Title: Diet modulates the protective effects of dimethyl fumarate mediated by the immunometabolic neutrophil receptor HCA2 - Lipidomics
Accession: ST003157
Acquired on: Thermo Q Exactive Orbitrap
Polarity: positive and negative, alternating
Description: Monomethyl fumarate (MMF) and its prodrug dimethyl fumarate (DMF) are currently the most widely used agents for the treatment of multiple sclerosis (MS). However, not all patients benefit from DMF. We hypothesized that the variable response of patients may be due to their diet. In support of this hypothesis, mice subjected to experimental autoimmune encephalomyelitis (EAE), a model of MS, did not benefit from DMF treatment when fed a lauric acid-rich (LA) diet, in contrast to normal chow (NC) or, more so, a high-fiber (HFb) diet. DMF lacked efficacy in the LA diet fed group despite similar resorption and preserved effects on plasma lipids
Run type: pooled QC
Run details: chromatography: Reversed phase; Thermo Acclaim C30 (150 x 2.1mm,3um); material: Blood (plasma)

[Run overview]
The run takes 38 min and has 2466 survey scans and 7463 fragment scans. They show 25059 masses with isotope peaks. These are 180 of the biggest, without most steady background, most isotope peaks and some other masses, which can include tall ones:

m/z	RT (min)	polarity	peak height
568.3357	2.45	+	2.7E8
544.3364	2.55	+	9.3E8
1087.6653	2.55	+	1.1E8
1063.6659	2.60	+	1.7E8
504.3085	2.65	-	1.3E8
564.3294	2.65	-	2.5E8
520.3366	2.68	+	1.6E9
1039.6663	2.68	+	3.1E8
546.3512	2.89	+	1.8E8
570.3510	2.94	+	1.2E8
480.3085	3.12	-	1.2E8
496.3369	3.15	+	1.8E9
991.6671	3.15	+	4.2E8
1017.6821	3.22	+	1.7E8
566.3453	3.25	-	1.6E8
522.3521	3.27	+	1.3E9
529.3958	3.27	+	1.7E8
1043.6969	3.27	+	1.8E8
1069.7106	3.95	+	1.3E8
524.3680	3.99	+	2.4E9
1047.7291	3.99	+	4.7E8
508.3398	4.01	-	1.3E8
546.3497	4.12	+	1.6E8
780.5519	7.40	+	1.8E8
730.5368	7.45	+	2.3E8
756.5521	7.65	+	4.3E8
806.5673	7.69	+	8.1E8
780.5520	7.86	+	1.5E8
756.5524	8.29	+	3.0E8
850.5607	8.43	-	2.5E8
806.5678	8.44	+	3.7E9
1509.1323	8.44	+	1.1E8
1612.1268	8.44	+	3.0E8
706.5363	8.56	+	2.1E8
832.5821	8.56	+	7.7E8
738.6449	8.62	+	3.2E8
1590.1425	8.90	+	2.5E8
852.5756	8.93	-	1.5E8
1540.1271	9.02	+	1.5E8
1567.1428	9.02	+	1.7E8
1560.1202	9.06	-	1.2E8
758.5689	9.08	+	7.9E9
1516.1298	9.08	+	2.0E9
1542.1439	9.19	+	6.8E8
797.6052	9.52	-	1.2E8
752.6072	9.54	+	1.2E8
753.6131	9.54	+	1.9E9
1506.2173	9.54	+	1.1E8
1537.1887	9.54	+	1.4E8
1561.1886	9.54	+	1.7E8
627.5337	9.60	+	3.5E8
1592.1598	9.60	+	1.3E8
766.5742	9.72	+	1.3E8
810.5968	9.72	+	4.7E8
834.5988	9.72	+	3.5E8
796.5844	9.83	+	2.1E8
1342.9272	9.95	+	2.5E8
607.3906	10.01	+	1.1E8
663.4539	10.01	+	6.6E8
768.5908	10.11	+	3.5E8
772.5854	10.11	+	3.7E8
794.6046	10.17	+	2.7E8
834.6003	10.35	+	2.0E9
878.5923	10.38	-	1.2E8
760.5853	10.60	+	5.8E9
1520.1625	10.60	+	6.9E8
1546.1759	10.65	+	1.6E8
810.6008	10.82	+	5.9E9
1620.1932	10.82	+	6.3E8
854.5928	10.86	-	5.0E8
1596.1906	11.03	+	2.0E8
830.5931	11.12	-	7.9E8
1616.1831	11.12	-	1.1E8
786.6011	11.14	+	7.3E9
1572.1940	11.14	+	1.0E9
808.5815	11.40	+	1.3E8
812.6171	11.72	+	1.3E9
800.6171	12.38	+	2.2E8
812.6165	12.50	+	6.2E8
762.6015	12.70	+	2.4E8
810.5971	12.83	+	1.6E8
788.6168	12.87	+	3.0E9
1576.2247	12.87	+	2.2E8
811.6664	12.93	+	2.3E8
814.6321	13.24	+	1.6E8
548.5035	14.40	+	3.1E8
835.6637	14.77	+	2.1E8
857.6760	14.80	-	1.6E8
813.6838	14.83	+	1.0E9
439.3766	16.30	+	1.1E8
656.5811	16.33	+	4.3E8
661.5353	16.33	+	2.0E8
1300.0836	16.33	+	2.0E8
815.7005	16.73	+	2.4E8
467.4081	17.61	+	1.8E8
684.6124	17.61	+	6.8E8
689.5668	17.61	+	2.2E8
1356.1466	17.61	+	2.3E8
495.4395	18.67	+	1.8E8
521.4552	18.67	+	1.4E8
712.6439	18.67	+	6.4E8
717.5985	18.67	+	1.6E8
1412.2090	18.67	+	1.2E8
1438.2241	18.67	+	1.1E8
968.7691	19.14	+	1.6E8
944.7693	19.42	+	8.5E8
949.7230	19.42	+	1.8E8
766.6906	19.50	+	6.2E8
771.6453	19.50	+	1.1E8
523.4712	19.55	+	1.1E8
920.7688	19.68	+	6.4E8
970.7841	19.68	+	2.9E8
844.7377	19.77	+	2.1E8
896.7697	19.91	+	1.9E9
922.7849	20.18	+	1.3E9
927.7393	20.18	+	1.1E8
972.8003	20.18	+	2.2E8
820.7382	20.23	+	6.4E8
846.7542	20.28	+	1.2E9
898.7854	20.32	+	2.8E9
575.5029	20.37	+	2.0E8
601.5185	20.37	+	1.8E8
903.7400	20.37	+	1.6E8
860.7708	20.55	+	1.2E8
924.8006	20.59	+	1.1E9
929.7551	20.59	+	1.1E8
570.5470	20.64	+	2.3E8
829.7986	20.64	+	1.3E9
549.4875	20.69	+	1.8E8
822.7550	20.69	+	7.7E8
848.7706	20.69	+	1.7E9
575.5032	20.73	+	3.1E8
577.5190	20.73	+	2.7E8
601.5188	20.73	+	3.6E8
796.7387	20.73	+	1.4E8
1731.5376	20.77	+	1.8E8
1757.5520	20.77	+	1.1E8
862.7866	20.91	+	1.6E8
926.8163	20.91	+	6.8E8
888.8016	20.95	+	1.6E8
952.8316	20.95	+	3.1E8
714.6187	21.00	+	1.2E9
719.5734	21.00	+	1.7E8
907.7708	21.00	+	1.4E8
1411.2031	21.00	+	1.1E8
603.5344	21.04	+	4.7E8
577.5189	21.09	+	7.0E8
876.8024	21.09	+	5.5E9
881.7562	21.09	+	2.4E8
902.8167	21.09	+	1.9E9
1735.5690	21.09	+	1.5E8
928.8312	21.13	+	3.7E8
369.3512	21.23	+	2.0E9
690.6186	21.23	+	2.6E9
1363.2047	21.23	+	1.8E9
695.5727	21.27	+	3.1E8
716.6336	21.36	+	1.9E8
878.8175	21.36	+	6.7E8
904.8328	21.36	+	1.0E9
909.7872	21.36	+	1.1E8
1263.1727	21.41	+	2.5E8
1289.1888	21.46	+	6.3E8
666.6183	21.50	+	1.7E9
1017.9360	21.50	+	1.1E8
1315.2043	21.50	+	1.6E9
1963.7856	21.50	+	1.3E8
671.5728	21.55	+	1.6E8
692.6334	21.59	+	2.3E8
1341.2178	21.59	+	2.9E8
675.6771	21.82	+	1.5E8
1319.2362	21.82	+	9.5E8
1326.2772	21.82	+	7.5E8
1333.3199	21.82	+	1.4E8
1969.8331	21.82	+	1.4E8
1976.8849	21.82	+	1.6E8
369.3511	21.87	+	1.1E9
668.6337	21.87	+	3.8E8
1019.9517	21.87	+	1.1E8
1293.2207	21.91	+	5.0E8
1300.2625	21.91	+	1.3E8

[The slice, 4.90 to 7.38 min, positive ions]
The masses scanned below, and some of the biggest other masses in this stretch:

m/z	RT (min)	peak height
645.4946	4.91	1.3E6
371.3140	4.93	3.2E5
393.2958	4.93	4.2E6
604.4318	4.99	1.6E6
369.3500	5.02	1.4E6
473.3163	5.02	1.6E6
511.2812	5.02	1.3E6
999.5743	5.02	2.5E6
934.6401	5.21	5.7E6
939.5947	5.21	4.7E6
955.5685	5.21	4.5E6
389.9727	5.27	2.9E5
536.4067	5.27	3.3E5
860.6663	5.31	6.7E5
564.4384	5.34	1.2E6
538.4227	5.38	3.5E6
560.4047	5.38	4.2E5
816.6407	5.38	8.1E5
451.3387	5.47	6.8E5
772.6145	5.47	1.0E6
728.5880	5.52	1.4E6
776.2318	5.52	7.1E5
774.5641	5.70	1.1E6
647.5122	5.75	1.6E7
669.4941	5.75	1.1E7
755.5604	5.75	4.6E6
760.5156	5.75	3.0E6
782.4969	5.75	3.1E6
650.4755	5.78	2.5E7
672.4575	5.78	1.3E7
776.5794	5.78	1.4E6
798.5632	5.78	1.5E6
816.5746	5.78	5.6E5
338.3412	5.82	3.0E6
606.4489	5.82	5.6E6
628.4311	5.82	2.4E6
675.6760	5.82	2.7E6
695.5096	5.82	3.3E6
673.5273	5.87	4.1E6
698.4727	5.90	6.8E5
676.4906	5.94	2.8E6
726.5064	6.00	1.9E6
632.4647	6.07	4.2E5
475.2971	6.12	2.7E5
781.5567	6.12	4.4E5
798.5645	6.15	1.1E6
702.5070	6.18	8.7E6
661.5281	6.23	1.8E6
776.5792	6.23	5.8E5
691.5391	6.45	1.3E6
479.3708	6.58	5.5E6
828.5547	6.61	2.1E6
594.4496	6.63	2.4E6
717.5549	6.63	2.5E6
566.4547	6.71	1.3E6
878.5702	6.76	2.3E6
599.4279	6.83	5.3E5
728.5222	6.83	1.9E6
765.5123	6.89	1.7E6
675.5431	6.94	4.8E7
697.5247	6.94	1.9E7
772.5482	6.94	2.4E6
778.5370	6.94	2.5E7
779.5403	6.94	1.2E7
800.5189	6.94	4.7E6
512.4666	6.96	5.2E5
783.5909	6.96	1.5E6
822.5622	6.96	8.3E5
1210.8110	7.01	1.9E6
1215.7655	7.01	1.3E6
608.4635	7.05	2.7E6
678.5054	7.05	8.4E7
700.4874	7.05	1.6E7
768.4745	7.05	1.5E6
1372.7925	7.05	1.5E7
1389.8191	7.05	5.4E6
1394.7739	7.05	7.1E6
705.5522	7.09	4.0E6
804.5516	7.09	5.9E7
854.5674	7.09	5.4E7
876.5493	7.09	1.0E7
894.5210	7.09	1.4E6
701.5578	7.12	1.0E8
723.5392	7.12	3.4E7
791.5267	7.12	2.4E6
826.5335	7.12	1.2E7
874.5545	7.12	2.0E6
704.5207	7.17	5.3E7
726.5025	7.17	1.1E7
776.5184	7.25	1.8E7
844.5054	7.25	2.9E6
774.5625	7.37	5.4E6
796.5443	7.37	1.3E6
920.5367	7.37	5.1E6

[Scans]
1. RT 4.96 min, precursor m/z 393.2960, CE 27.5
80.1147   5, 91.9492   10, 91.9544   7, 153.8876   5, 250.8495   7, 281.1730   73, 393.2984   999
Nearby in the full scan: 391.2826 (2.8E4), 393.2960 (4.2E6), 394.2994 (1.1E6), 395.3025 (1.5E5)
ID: Tentatively Di(2-ethylhexyl) adipate, CCCCC(CC)COC(=O)CCCCC(=O)OCC(CC)CCCC (C22H42O4, [M+Na]+). Confidence 0.54.
Peaks: 393.2984: C22H42NaO4+ (precursor); 281.1730: C14H26NaO4+
Chance of each structure for C22H42O4 [M+Na]+: Di(2-ethylhexyl) adipate, CCCCC(CC)COC(=O)CCCCC(=O)OCC(CC)CCCC, p=54%; Dioctyl adipate, CCCCCCCCOC(=O)CCCCC(=O)OCCCCCCCC, p=11%; other, p=35%

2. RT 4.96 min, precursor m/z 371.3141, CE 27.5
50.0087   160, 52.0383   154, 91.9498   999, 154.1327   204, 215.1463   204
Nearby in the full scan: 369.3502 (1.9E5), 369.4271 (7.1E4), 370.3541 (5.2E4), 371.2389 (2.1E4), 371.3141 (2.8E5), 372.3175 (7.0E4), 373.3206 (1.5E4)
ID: Comes out with scan 1, and together they fit one molecule, C22H42O4, as [M+Na]+ there and [M+H]+ here. So this ion is probably C22H43O4+.

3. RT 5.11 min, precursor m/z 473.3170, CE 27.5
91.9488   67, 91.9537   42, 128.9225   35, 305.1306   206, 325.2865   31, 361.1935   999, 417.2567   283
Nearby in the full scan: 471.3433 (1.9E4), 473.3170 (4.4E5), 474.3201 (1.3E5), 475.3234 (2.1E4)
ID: Ion formula probably C29H46O3P+. Confidence 0.72.
Peaks: 417.2567: C25H38O3P+ (C4H8 lost); 361.1935: C21H30O3P+; 305.1306: C17H22O3P+

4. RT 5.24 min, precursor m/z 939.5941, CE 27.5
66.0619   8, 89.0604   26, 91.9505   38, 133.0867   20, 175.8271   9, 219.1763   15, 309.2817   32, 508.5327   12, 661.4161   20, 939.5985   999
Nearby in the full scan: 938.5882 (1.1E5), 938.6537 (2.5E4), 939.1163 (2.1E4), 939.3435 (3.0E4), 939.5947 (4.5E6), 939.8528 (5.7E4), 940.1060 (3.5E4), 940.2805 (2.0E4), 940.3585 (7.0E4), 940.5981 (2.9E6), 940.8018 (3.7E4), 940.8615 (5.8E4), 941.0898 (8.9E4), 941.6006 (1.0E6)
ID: Ion formula probably C56H84NaO10+. Confidence 0.75.
Peaks: 939.5985: C56H84NaO10+ (precursor); 661.4161: C41H57O7+; 309.2817: C20H37O2+; 219.1763: C15H23O+

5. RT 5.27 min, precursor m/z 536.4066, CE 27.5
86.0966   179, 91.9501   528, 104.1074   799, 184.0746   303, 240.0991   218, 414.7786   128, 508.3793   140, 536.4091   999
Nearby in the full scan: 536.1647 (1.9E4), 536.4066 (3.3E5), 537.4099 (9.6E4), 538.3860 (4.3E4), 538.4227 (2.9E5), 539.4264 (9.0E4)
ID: Tentatively the lipid LPC O-20:1 (C28H58NO6P, [M+H]+). Confidence 0.90.
Peaks: 536.4091: C28H59NO6P+ (precursor); 508.3793: C26H55NO6P+ (C2H4 lost); 240.0991: C8H19NO5P+; 184.0746: C5H15NO4P+; 104.1074: C5H14NO+; 86.0966: C5H12N+

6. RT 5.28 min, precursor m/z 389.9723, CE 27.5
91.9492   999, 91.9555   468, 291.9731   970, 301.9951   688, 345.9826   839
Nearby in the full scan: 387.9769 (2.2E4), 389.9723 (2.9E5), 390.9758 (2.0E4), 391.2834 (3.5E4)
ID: Likely inorganic or metal-containing ion. Confidence 0.80.

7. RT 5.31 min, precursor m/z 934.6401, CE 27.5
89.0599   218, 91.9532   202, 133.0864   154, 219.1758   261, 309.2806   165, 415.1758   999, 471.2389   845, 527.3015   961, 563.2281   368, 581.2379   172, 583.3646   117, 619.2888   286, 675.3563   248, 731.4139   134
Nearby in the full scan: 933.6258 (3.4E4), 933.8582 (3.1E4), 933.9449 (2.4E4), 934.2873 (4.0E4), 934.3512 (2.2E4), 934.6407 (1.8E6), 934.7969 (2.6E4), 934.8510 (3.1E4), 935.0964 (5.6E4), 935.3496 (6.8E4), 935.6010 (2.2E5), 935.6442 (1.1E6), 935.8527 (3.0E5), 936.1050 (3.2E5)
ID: Elutes with scan 4, and together they fit one molecule, C56H84O10, as [M+Na]+ there and [M+NH4]+ here. Tentatively CC(C)(C)c1cc(CCC(=O)OCC(CO)(COC(=O)CCc2cc(C(C)(C)C)c(O)c(C(C)(C)C)c2)COC(=O)CCc2cc(C(C)(C)C)c(O)c(C(C)(C)C)c2)cc(C(C)(C)C)c1O (C56H84O10, [M+NH4]+). Confidence 0.68.
Peaks: 583.3646: C35H51O7+; 581.2379: C32H37O10+; 527.3015: C31H43O7+; 471.2389: C27H35O7+; 415.1758: C23H27O7+; 309.2806: C20H37O2+; 219.1758: C15H23O+
Chance of each structure for C56H84O10 [M+NH4]+: CC(C)(C)c1cc(CCC(=O)OCC(CO)(COC(=O)CCc2cc(C(C)(C)C)c(O)c(C(C)(C)C)c2)COC(=O)CCc2cc(C(C)(C)C)c(O)c(C(C)(C)C)c2)cc(C(C)(C)C)c1O, p=68%; other, p=32%

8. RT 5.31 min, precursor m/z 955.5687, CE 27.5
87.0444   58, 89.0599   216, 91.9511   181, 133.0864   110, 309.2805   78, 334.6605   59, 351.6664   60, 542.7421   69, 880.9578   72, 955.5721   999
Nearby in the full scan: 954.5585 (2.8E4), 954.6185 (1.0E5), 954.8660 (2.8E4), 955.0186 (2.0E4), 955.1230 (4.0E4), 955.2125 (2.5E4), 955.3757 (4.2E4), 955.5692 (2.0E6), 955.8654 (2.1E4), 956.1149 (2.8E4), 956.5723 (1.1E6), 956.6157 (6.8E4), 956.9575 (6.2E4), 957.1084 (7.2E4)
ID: Comes out with scan 7, and together they fit one molecule, C56H84O10, as [M+NH4]+ there and [M+K]+ here. Tentatively CC(C)(C)c1cc(CCC(=O)OCC(CO)(COC(=O)CCc2cc(C(C)(C)C)c(O)c(C(C)(C)C)c2)COC(=O)CCc2cc(C(C)(C)C)c(O)c(C(C)(C)C)c2)cc(C(C)(C)C)c1O (C56H84O10, [M+K]+). This ion alone may not settle the call. Confidence 0.64.
Peaks: 955.5721: C56H84KO10+ (precursor); 309.2805: C20H37O2+; 87.0444: C4H7O2+

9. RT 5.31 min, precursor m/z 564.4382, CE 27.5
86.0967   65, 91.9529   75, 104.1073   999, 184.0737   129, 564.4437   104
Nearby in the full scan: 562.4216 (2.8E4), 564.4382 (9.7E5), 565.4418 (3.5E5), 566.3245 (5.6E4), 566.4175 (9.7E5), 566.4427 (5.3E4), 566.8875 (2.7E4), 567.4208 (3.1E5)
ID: C30H63NO6P+; most likely C30H62NO6P as [M+H]+. No structure assigned. Confidence 0.94. Likely class: Glycerophospholipids.
Peaks: 564.4437: C30H63NO6P+ (precursor); 184.0737: C5H15NO4P+; 104.1073: C5H14NO+; 86.0967: C5H12N+

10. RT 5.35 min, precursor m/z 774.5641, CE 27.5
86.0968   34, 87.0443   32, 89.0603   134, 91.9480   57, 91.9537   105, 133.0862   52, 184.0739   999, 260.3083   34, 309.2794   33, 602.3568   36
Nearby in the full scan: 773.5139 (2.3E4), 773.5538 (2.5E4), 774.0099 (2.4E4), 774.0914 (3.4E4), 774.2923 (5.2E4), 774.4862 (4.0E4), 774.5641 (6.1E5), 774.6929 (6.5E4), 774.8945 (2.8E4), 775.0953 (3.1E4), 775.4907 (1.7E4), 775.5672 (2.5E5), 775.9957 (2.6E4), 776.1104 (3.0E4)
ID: Ion formula probably C42H81NO9P+. Confidence 0.71. Likely class: Glycerophospholipids.
Peaks: 184.0739: C5H15NO4P+

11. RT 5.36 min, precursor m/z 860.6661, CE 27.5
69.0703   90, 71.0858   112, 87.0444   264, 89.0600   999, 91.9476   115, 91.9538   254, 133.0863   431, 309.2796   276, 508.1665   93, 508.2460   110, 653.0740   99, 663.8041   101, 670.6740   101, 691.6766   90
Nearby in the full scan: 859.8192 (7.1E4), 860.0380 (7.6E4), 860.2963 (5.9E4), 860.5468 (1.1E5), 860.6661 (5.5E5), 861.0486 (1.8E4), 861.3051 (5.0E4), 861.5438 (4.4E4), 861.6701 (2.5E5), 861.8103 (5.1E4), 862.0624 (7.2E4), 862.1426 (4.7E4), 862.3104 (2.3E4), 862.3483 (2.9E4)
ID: C44H94NO14+; most likely C44H90O14 as [M+NH4]+. No structure assigned. A better scan would help confirm this. Confidence 0.72.
Peaks: 670.6740: C42H88NO4+; 309.2796: C20H37O2+; 133.0863: C6H13O3+; 89.0600: C4H9O2+; 87.0444: C4H7O2+; 71.0858: C5H11+; 69.0703: C5H9+
Chance of each structure for C44H90O14 [M+NH4]+: CCCCCCCCCCCCCCCCCCOCCOCCOCCOCCOCCOCCOCCOCCOCCOCCOCCOCCOCCO, p=33%; other, p=67%

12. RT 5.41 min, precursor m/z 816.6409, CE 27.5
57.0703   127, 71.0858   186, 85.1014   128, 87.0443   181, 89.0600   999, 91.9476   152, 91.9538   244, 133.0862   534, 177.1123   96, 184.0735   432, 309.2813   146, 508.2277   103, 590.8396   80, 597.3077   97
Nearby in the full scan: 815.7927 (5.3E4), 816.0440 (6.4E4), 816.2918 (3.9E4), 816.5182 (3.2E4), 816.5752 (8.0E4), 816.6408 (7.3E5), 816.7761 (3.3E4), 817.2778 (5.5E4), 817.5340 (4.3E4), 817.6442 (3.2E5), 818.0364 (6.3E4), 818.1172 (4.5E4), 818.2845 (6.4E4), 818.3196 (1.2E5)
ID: By mass alone: 89.0600 C4H9O2+, 87.0443 C4H7O2+, 85.1014 C6H13+, 71.0858 C5H11+, 57.0703 C4H9+. Possible markers: 89.0600 (polyethylene glycol unit).

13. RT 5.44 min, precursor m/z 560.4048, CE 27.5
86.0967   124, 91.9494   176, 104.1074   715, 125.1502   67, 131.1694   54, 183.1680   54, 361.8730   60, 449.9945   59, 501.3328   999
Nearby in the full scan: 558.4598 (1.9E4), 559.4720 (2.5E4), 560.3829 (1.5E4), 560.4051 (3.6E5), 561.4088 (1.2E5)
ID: Probably LPC O-20:0, C28H60NO6P, as [M+Na]+. Confidence 0.75.
Peaks: 501.3328: C25H51NaO6P+ (C3H9N lost); 104.1074: C5H14NO+; 86.0967: C5H12N+

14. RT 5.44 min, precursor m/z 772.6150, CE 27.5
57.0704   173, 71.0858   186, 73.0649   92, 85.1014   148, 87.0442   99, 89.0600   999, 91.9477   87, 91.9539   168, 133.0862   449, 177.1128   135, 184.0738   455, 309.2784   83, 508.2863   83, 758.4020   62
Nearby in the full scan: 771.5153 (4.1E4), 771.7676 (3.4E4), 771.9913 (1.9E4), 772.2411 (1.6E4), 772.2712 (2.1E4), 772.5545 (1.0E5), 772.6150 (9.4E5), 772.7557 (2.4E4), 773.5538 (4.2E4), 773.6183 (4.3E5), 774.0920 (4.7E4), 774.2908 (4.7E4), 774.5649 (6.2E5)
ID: By mass alone: 89.0600 C4H9O2+, 87.0442 C4H7O2+, 85.1014 C6H13+, 71.0858 C5H11+, 57.0704 C4H9+. Possible markers: 89.0600 (polyethylene glycol unit).

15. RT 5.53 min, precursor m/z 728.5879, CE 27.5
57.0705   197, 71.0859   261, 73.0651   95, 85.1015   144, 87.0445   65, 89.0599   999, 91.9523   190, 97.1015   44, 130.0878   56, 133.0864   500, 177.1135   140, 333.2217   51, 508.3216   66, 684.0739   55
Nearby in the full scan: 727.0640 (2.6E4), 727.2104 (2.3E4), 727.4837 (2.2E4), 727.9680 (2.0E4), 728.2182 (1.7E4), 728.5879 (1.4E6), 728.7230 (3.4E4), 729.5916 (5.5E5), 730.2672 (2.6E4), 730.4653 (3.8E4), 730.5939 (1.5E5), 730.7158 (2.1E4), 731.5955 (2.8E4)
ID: Tentatively CCCCCCCCCCCCCCCCCCOCCOCCOCCOCCOCCOCCOCCOCCOCCOCCO or a related isomer (C38H78O11, [M+NH4]+). Confidence 0.67.
Peaks: 333.2217: C24H29O+; 97.1015: C7H13+; 87.0445: C4H7O2+; 85.1015: C6H13+; 73.0651: C4H9O+; 71.0859: C5H11+; 57.0705: C4H9+

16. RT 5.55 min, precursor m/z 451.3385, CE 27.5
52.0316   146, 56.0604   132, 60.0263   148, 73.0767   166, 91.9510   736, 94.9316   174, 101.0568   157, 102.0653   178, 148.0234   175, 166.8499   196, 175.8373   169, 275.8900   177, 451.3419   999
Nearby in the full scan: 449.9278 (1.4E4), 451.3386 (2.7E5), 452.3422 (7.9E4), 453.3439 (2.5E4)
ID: By mass alone: 102.0653 C3H8N3O+, 73.0767 C3H9N2+.

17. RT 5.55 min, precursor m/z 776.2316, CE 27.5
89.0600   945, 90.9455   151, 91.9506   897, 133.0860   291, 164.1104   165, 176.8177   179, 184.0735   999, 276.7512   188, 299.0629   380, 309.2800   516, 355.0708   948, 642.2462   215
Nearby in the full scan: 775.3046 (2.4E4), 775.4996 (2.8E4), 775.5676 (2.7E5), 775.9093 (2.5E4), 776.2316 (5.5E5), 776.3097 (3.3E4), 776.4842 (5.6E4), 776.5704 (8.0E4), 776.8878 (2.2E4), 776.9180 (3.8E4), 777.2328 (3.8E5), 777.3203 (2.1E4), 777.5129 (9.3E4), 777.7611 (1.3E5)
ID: Likely siloxane background ion. A better scan would help confirm this. Confidence 0.93.

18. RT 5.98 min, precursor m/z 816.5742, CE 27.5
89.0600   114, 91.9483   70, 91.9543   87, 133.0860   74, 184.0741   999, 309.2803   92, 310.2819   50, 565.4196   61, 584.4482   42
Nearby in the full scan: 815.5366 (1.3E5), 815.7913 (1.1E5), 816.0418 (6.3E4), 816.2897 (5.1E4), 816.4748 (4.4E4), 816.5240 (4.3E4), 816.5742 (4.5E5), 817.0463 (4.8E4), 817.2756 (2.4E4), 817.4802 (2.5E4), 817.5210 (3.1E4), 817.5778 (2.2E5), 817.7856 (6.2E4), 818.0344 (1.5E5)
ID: Ion formula probably C44H83NO10P+. This ion alone may not settle the call. Confidence 0.55.
Peaks: 584.4482: C33H63NO5P+; 309.2803: C20H37O2+; 184.0741: C5H15NO4P+

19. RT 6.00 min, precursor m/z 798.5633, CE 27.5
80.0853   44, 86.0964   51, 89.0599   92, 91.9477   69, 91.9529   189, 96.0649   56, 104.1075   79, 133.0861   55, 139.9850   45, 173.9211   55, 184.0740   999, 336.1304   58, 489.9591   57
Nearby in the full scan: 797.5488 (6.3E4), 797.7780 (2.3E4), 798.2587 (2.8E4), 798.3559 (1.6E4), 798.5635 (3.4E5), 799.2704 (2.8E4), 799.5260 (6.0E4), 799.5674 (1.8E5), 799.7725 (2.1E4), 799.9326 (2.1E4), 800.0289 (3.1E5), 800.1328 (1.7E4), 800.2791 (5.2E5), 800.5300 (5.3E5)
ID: C44H81NO9P+; most likely C44H80NO9P as [M+H]+. No structure assigned. Confidence 0.77. Likely class: Glycerophospholipids.
Peaks: 184.0740: C5H15NO4P+; 104.1075: C5H14NO+; 86.0964: C5H12N+

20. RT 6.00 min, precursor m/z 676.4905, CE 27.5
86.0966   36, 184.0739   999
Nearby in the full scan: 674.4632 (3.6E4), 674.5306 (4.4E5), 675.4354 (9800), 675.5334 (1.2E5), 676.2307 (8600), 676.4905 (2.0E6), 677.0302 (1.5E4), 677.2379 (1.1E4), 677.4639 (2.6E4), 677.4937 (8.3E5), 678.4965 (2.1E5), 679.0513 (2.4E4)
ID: [M+H]+ of PC 28:1, C36H70NO8P. Confidence 1.00.
Peaks: 184.0739: C5H15NO4P+

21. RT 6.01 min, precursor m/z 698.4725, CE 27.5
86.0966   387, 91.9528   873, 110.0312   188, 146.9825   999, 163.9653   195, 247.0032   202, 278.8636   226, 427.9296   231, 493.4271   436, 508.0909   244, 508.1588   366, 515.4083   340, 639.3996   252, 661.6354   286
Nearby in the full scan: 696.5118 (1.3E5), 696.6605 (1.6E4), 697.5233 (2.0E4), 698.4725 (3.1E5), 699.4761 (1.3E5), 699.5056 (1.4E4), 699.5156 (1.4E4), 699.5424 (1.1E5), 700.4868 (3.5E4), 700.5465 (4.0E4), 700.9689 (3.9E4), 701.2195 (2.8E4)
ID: Comes out with scan 20, and together they fit one molecule, C36H70NO8P, as [M+H]+ there and [M+Na]+ here. That would make the ion C36H70NNaO8P+.

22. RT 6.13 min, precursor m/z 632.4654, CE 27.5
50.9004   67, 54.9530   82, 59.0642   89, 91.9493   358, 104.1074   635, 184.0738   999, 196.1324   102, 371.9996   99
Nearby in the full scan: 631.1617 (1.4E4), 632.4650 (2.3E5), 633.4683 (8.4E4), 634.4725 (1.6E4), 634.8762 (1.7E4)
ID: C34H67NO7P+; most likely C34H66NO7P as [M+H]+. No structure assigned. Confidence 0.84.
Peaks: 196.1324: C11H18NO2+; 184.0738: C5H15NO4P+; 104.1074: C5H14NO+

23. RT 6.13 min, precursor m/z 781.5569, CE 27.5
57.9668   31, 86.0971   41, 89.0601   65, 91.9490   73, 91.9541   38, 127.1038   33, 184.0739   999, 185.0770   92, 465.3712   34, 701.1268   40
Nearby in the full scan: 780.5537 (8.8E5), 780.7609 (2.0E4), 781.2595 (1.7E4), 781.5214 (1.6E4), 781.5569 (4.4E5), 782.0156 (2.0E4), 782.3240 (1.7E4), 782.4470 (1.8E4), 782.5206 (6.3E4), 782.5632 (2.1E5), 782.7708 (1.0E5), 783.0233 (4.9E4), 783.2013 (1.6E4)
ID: Probably PC 36:5, C44H78NO8P, as [M+H]+. The selected precursor is its M+1 isotope peak. Confidence 0.83.

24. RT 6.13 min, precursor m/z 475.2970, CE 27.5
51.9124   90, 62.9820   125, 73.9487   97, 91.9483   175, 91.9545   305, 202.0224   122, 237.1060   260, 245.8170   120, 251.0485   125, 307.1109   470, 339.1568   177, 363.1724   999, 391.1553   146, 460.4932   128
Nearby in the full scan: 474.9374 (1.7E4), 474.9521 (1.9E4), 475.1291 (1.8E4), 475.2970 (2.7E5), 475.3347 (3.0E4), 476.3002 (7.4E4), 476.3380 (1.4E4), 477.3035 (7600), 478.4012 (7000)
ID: Ion formula probably C28H44O4P+. Confidence 0.73.
Peaks: 363.1724: C20H28O4P+; 307.1109: C16H20O4P+
Chance of each structure for C28H43O4P [M+H]+: CC(C)(C)CC(C)(C)c1ccc(OP(=O)(O)Oc2ccc(C(C)(C)CC(C)(C)C)cc2)cc1, p=16%; bis(2,4-ditert-butylphenyl) hydrogen phosphate, CC(C)(C)c1ccc(OP(=O)(O)Oc2ccc(C(C)(C)C)cc2C(C)(C)C)c(C(C)(C)C)c1, p=15%; other, p=69%

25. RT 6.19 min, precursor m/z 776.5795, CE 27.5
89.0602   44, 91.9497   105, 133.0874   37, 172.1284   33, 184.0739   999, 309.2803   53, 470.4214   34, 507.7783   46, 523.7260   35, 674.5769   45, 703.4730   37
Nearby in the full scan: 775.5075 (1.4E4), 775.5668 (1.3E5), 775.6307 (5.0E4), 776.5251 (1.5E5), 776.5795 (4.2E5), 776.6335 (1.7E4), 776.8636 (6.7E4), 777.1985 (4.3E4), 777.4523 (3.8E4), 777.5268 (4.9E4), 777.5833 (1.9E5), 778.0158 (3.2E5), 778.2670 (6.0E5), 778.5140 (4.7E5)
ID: Ion formula probably C42H83NO9P+. Confidence 0.74.
Peaks: 674.5769: C42H76NO5+; 309.2803: C20H37O2+; 184.0739: C5H15NO4P+

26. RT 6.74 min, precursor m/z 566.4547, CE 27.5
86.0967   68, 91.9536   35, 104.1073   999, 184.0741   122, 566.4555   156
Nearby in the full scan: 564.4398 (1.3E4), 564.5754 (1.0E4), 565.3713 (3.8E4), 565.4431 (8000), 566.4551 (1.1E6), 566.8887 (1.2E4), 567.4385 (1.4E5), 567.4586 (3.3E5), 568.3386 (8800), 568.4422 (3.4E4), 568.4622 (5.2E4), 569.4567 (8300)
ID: Composition C30H65NO6P+; not identified further. Confidence 1.00. Likely class: Glycerophospholipids.
Peaks: 566.4555: C30H65NO6P+ (precursor); 184.0741: C5H15NO4P+; 104.1073: C5H14NO+; 86.0967: C5H12N+

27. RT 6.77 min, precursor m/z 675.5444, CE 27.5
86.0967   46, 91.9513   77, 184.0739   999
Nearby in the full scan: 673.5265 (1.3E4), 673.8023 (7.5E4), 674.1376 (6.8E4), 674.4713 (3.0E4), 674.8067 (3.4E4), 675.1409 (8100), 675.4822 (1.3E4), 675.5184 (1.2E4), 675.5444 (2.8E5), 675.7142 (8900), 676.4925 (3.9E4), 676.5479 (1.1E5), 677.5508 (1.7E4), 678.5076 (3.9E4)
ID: Level 3: SM 32:1;O2 | C37H75N2O6P | [M+H]+.
Peaks: 184.0739: C5H15NO4P+; 86.0967: C5H12N+

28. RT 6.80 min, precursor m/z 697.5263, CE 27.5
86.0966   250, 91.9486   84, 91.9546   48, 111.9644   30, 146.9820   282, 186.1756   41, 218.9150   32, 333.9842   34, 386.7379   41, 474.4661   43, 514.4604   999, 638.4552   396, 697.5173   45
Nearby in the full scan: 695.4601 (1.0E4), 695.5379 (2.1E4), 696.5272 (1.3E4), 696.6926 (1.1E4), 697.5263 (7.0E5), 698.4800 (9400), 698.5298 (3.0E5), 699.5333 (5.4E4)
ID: Elutes with scan 27, and the two masses fit one molecule, C37H75N2O6P, as [M+H]+ there and [M+Na]+ here. [M+Na]+ of SM 32:1;O2, C37H75N2O6P. Confidence 0.94.
Peaks: 638.4552: C34H66NNaO6P+ (C3H9N lost); 146.9820: C2H5NaO4P+; 86.0966: C5H12N+

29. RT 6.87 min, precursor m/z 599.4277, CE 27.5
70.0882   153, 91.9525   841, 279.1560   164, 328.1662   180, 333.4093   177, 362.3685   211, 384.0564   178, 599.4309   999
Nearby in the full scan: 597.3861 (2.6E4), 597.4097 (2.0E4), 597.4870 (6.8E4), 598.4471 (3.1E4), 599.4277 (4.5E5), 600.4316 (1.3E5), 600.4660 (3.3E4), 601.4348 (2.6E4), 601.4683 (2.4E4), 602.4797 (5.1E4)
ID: Ion formula probably C35H60NaO6+.

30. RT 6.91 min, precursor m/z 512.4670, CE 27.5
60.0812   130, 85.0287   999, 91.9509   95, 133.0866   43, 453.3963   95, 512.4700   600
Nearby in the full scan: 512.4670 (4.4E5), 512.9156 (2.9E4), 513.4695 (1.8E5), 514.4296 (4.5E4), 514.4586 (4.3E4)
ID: Level 3: CAR 24:0 | C31H61NO4 | [M+H]+.
Peaks: 512.4700: C31H62NO4+ (precursor); 453.3963: C28H53O4+ (C3H9N lost); 85.0287: C4H5O2+; 60.0812: C3H10N+

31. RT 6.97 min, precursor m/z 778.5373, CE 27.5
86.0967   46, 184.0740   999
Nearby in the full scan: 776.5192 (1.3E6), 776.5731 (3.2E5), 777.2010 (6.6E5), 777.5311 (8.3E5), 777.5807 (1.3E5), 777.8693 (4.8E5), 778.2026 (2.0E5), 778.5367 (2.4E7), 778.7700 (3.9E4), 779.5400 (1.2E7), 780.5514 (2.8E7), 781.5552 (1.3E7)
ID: C44H77NO8P+; most likely C44H76NO8P as [M+H]+. No structure assigned. Confidence 0.97. Likely class: Glycerophospholipids.
Peaks: 184.0740: C5H15NO4P+; 86.0967: C5H12N+

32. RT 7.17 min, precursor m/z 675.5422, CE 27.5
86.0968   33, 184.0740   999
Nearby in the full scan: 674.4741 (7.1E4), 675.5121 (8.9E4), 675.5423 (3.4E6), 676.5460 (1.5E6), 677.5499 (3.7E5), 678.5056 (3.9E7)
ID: [M+H]+ of SM 32:1;O2, C37H75N2O6P (rule-based lipid annotation). Only the total of carbons and double bonds is known.
Peaks: 184.0740: C5H15NO4P+

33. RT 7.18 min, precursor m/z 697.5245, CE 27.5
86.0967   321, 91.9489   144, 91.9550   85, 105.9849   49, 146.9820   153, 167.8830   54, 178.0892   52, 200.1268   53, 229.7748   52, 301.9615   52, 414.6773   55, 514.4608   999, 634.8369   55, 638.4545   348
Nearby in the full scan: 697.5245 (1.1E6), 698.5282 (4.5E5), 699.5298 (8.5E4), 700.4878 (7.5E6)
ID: This mass peaks at the same time as that of scan 27, and the two masses fit one molecule, C37H75N2O6P, as [M+H]+ there and [M+Na]+ here. [M+Na]+ of SM 32:1;O2, C37H75N2O6P. Confidence 0.91.
Peaks: 638.4545: C34H66NNaO6P+ (C3H9N lost); 200.1268: C8H19NNaO3+; 146.9820: C2H5NaO4P+; 86.0967: C5H12N+

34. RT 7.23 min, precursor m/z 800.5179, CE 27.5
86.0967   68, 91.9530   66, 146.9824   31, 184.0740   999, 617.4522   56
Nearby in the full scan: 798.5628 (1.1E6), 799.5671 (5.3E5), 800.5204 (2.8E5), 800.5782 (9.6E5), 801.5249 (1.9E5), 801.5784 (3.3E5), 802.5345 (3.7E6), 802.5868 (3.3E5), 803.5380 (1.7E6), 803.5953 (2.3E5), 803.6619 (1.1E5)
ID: This mass peaks at the same time as that of scan 31, and together they fit one molecule, C44H76NO8P, as [M+H]+ there and [M+Na]+ here. Going by this scan only: C46H75NO8P+; most likely C46H74NO8P as [M+H]+. No structure assigned. Confidence 0.95. Likely class: Glycerophospholipids.
Peaks: 184.0740: C5H15NO4P+; 86.0967: C5H12N+

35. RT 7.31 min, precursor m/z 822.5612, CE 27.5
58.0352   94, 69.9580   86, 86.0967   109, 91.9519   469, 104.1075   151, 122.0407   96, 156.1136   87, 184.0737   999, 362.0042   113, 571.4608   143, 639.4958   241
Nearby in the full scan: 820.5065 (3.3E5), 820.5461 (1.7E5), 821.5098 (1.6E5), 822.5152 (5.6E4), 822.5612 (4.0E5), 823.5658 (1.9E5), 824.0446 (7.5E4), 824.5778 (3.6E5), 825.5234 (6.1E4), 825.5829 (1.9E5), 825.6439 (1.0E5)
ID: Tentatively the lipid PC 38:6;O (C46H80NO9P, [M+H]+). Confidence 0.55.
Peaks: 184.0737: C5H15NO4P+; 104.1075: C5H14NO+; 86.0967: C5H12N+

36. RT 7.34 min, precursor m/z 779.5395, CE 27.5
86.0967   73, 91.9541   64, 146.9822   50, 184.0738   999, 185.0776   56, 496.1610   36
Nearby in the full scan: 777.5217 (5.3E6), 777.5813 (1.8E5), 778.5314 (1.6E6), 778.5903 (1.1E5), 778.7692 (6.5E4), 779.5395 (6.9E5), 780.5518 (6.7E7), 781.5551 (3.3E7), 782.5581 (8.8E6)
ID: [M+H]+ of PC 36:6, C44H76NO8P. The selected precursor is its M+1 isotope peak. Confidence 0.92.

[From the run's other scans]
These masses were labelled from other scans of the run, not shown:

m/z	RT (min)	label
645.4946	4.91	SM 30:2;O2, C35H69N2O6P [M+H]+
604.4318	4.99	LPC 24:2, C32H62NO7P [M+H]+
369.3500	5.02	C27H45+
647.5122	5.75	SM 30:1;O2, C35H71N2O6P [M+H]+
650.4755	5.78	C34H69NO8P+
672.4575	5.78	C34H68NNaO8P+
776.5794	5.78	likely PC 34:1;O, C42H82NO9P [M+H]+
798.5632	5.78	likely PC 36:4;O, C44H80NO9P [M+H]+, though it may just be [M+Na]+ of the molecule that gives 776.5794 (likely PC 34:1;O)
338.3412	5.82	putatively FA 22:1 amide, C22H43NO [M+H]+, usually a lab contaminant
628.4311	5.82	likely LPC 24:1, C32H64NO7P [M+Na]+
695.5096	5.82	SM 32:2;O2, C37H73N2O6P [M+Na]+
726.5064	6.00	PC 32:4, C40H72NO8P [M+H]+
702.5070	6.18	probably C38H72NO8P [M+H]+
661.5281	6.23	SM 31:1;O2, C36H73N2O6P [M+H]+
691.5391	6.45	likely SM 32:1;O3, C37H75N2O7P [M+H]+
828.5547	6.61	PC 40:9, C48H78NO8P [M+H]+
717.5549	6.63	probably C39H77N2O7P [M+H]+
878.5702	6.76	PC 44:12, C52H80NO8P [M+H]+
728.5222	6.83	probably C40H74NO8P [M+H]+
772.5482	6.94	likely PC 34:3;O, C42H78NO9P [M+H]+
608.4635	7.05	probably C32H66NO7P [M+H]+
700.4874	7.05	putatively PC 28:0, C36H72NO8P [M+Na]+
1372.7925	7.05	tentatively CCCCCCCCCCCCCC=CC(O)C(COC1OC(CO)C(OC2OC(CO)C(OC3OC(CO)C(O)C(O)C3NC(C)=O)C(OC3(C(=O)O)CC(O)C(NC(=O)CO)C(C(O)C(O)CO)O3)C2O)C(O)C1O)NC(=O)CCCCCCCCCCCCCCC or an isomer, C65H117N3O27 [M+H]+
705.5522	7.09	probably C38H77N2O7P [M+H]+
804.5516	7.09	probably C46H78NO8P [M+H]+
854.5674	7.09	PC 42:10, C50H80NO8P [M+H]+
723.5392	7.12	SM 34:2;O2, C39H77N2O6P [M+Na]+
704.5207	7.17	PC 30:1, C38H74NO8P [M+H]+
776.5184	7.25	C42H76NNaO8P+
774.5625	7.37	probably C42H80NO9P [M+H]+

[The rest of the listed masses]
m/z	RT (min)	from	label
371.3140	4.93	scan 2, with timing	probably [M+H]+ of the molecule that gives 393.2958 (tentatively Di(2-ethylhexyl) adipate), usually a lab contaminant
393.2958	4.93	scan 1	tentatively Di(2-ethylhexyl) adipate, C22H42O4 [M+Na]+, usually a lab contaminant
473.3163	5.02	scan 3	tentatively C29H46O3P+
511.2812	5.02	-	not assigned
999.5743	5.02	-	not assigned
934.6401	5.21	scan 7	tentatively CC(C)(C)c1cc(CCC(=O)OCC(CO)(COC(=O)CCc2cc(C(C)(C)C)c(O)c(C(C)(C)C)c2)COC(=O)CCc2cc(C(C)(C)C)c(O)c(C(C)(C)C)c2)cc(C(C)(C)C)c1O, C56H84O10 [M+NH4]+, usually a lab contaminant
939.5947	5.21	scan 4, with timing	probably [M+Na]+ of the molecule that gives 934.6401 (C56H84O10), usually a lab contaminant
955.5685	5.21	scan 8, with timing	probably [M+K]+ of the molecule that gives 934.6401 (C56H84O10), usually a lab contaminant
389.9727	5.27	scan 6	probably an inorganic or metal-containing ion
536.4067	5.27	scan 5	tentatively LPC O-20:1, C28H58NO6P [M+H]+
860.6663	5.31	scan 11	probably C44H90O14 [M+NH4]+
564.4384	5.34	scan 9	probably C30H62NO6P [M+H]+
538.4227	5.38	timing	probably [M+H]+ of the molecule that gives 560.4047 (likely LPC O-20:0)
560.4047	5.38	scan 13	likely LPC O-20:0, C28H60NO6P [M+Na]+
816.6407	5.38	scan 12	not assigned
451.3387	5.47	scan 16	not assigned
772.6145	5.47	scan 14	not assigned
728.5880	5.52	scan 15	tentatively CCCCCCCCCCCCCCCCCCOCCOCCOCCOCCOCCOCCOCCOCCOCCOCCO or an isomer, C38H78O11 [M+NH4]+, usually a lab contaminant
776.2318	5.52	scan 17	probably a siloxane background ion
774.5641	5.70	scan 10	tentatively C42H81NO9P+
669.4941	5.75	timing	probably [M+Na]+ of the molecule that gives 647.5122 (SM 30:1;O2)
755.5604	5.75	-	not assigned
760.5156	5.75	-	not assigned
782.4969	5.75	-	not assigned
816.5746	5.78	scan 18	tentatively C44H83NO10P+
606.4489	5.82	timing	probably [M+H]+ of the molecule that gives 628.4311 (likely LPC 24:1)
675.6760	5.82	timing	probably [2M+H]+ of the molecule that gives 338.3412 (putatively FA 22:1 amide), usually a lab contaminant
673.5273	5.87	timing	probably [M+H]+ of the molecule that gives 695.5096 (SM 32:2;O2)
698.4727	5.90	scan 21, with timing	probably [M+Na]+ of the molecule that gives 676.4906 (PC 28:1)
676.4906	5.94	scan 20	PC 28:1, C36H70NO8P [M+H]+
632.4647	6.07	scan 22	probably C34H66NO7P [M+H]+
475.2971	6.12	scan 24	tentatively C28H44O4P+
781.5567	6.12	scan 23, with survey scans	probably an isotope peak of 780.5538
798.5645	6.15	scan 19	probably C44H80NO9P [M+H]+
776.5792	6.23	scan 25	tentatively C42H83NO9P+
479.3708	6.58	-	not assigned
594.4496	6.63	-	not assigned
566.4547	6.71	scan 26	C30H65NO6P+
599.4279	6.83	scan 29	tentatively C35H60NaO6+
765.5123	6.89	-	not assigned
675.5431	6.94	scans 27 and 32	SM 32:1;O2, C37H75N2O6P [M+H]+
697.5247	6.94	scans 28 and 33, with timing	probably [M+Na]+ of the molecule that gives 675.5431 (SM 32:1;O2)
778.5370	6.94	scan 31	probably C44H76NO8P [M+H]+
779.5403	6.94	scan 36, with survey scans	probably an isotope peak of 778.5370
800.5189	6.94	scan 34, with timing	probably C46H74NO8P [M+H]+, though it may just be [M+Na]+ of the molecule that gives 778.5370 (C44H76NO8P)
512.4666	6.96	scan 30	CAR 24:0, C31H61NO4 [M+H]+
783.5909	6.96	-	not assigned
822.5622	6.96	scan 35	tentatively PC 38:6;O, C46H80NO9P [M+H]+
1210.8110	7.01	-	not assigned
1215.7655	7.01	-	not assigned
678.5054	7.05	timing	probably [M+H]+ of the molecule that gives 700.4874 (putatively PC 28:0)
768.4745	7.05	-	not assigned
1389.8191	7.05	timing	probably [M+NH4]+ of the molecule that gives 1372.7925 (C65H117N3O27)
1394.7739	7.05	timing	probably [M+Na]+ of the molecule that gives 1372.7925 (C65H117N3O27)
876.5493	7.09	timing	probably [M+Na]+ of the molecule that gives 854.5674 (PC 42:10)
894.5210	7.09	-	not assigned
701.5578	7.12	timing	probably [M+H]+ of the molecule that gives 723.5392 (SM 34:2;O2)
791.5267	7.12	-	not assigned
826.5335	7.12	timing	probably [M+Na]+ of the molecule that gives 804.5516 (C46H78NO8P)
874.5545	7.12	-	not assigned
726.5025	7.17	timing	probably [M+Na]+ of the molecule that gives 704.5207 (PC 30:1)
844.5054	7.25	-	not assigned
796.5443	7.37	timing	probably [M+Na]+ of the molecule that gives 774.5625 (C42H80NO9P)
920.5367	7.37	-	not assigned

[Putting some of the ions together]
- At 4.93 min, 2 masses probably come from one molecule, tentatively Di(2-ethylhexyl) adipate (C22H42O4), usually a lab contaminant: 393.2958 [M+Na]+ and 371.3140 [M+H]+.
- At 5.21 min, 3 masses probably come from one molecule, tentatively CC(C)(C)c1cc(CCC(=O)OCC(CO)(COC(=O)CCc2cc(C(C)(C)C)c(O)c(C(C)(C)C)c2)COC(=O)CCc2cc(C(C)(C)C)c(O)c(C(C)(C)C)c2)cc(C(C)(C)C)c1O (C56H84O10), usually a lab contaminant: 934.6401 [M+NH4]+, 939.5947 [M+Na]+ and 955.5685 [M+K]+.
- At 5.38 min, 2 masses probably come from one molecule, likely LPC O-20:0 (C28H60NO6P): 560.4047 [M+Na]+ and 538.4227 [M+H]+.
- At 5.75 min, 2 masses probably come from one molecule, SM 30:1;O2 (C35H71N2O6P): 647.5122 [M+H]+ and 669.4941 [M+Na]+.
- At 5.82 min, 2 masses probably come from one molecule, SM 32:2;O2 (C37H73N2O6P): 695.5096 [M+Na]+ and 673.5273 [M+H]+.
- At 5.82 min, 2 masses probably come from one molecule, putatively FA 22:1 amide (C22H43NO), usually a lab contaminant: 338.3412 [M+H]+ and 675.6760 [2M+H]+.
- At 5.82 min, 2 masses probably come from one molecule, likely LPC 24:1 (C32H64NO7P): 628.4311 [M+Na]+ and 606.4489 [M+H]+.
- At 5.94 min, 2 masses probably come from one molecule, PC 28:1 (C36H70NO8P): 676.4906 [M+H]+ and 698.4727 [M+Na]+.
- At 6.94 min, 2 masses probably come from one molecule, SM 32:1;O2 (C37H75N2O6P): 675.5431 [M+H]+ and 697.5247 [M+Na]+.
- At 7.05 min, 2 masses probably come from one molecule, putatively PC 28:0 (C36H72NO8P): 700.4874 [M+Na]+ and 678.5054 [M+H]+.
- At 7.05 min, 3 masses probably come from one molecule, tentatively CCCCCCCCCCCCCC=CC(O)C(COC1OC(CO)C(OC2OC(CO)C(OC3OC(CO)C(O)C(O)C3NC(C)=O)C(OC3(C(=O)O)CC(O)C(NC(=O)CO)C(C(O)C(O)CO)O3)C2O)C(O)C1O)NC(=O)CCCCCCCCCCCCCCC or an isomer (C65H117N3O27): 1372.7925 [M+H]+, 1394.7739 [M+Na]+ and 1389.8191 [M+NH4]+.
- At 7.09 min, 2 masses probably come from one molecule, PC 42:10 (C50H80NO8P): 854.5674 [M+H]+ and 876.5493 [M+Na]+.
- At 7.09 min, 2 masses probably come from one molecule, C46H78NO8P: 804.5516 [M+H]+ and 826.5335 [M+Na]+.
- At 7.12 min, 2 masses probably come from one molecule, SM 34:2;O2 (C39H77N2O6P): 723.5392 [M+Na]+ and 701.5578 [M+H]+.
- At 7.17 min, 2 masses probably come from one molecule, PC 30:1 (C38H74NO8P): 704.5207 [M+H]+ and 726.5025 [M+Na]+.
- At 7.37 min, 2 masses probably come from one molecule, C42H80NO9P: 774.5625 [M+H]+ and 796.5443 [M+Na]+.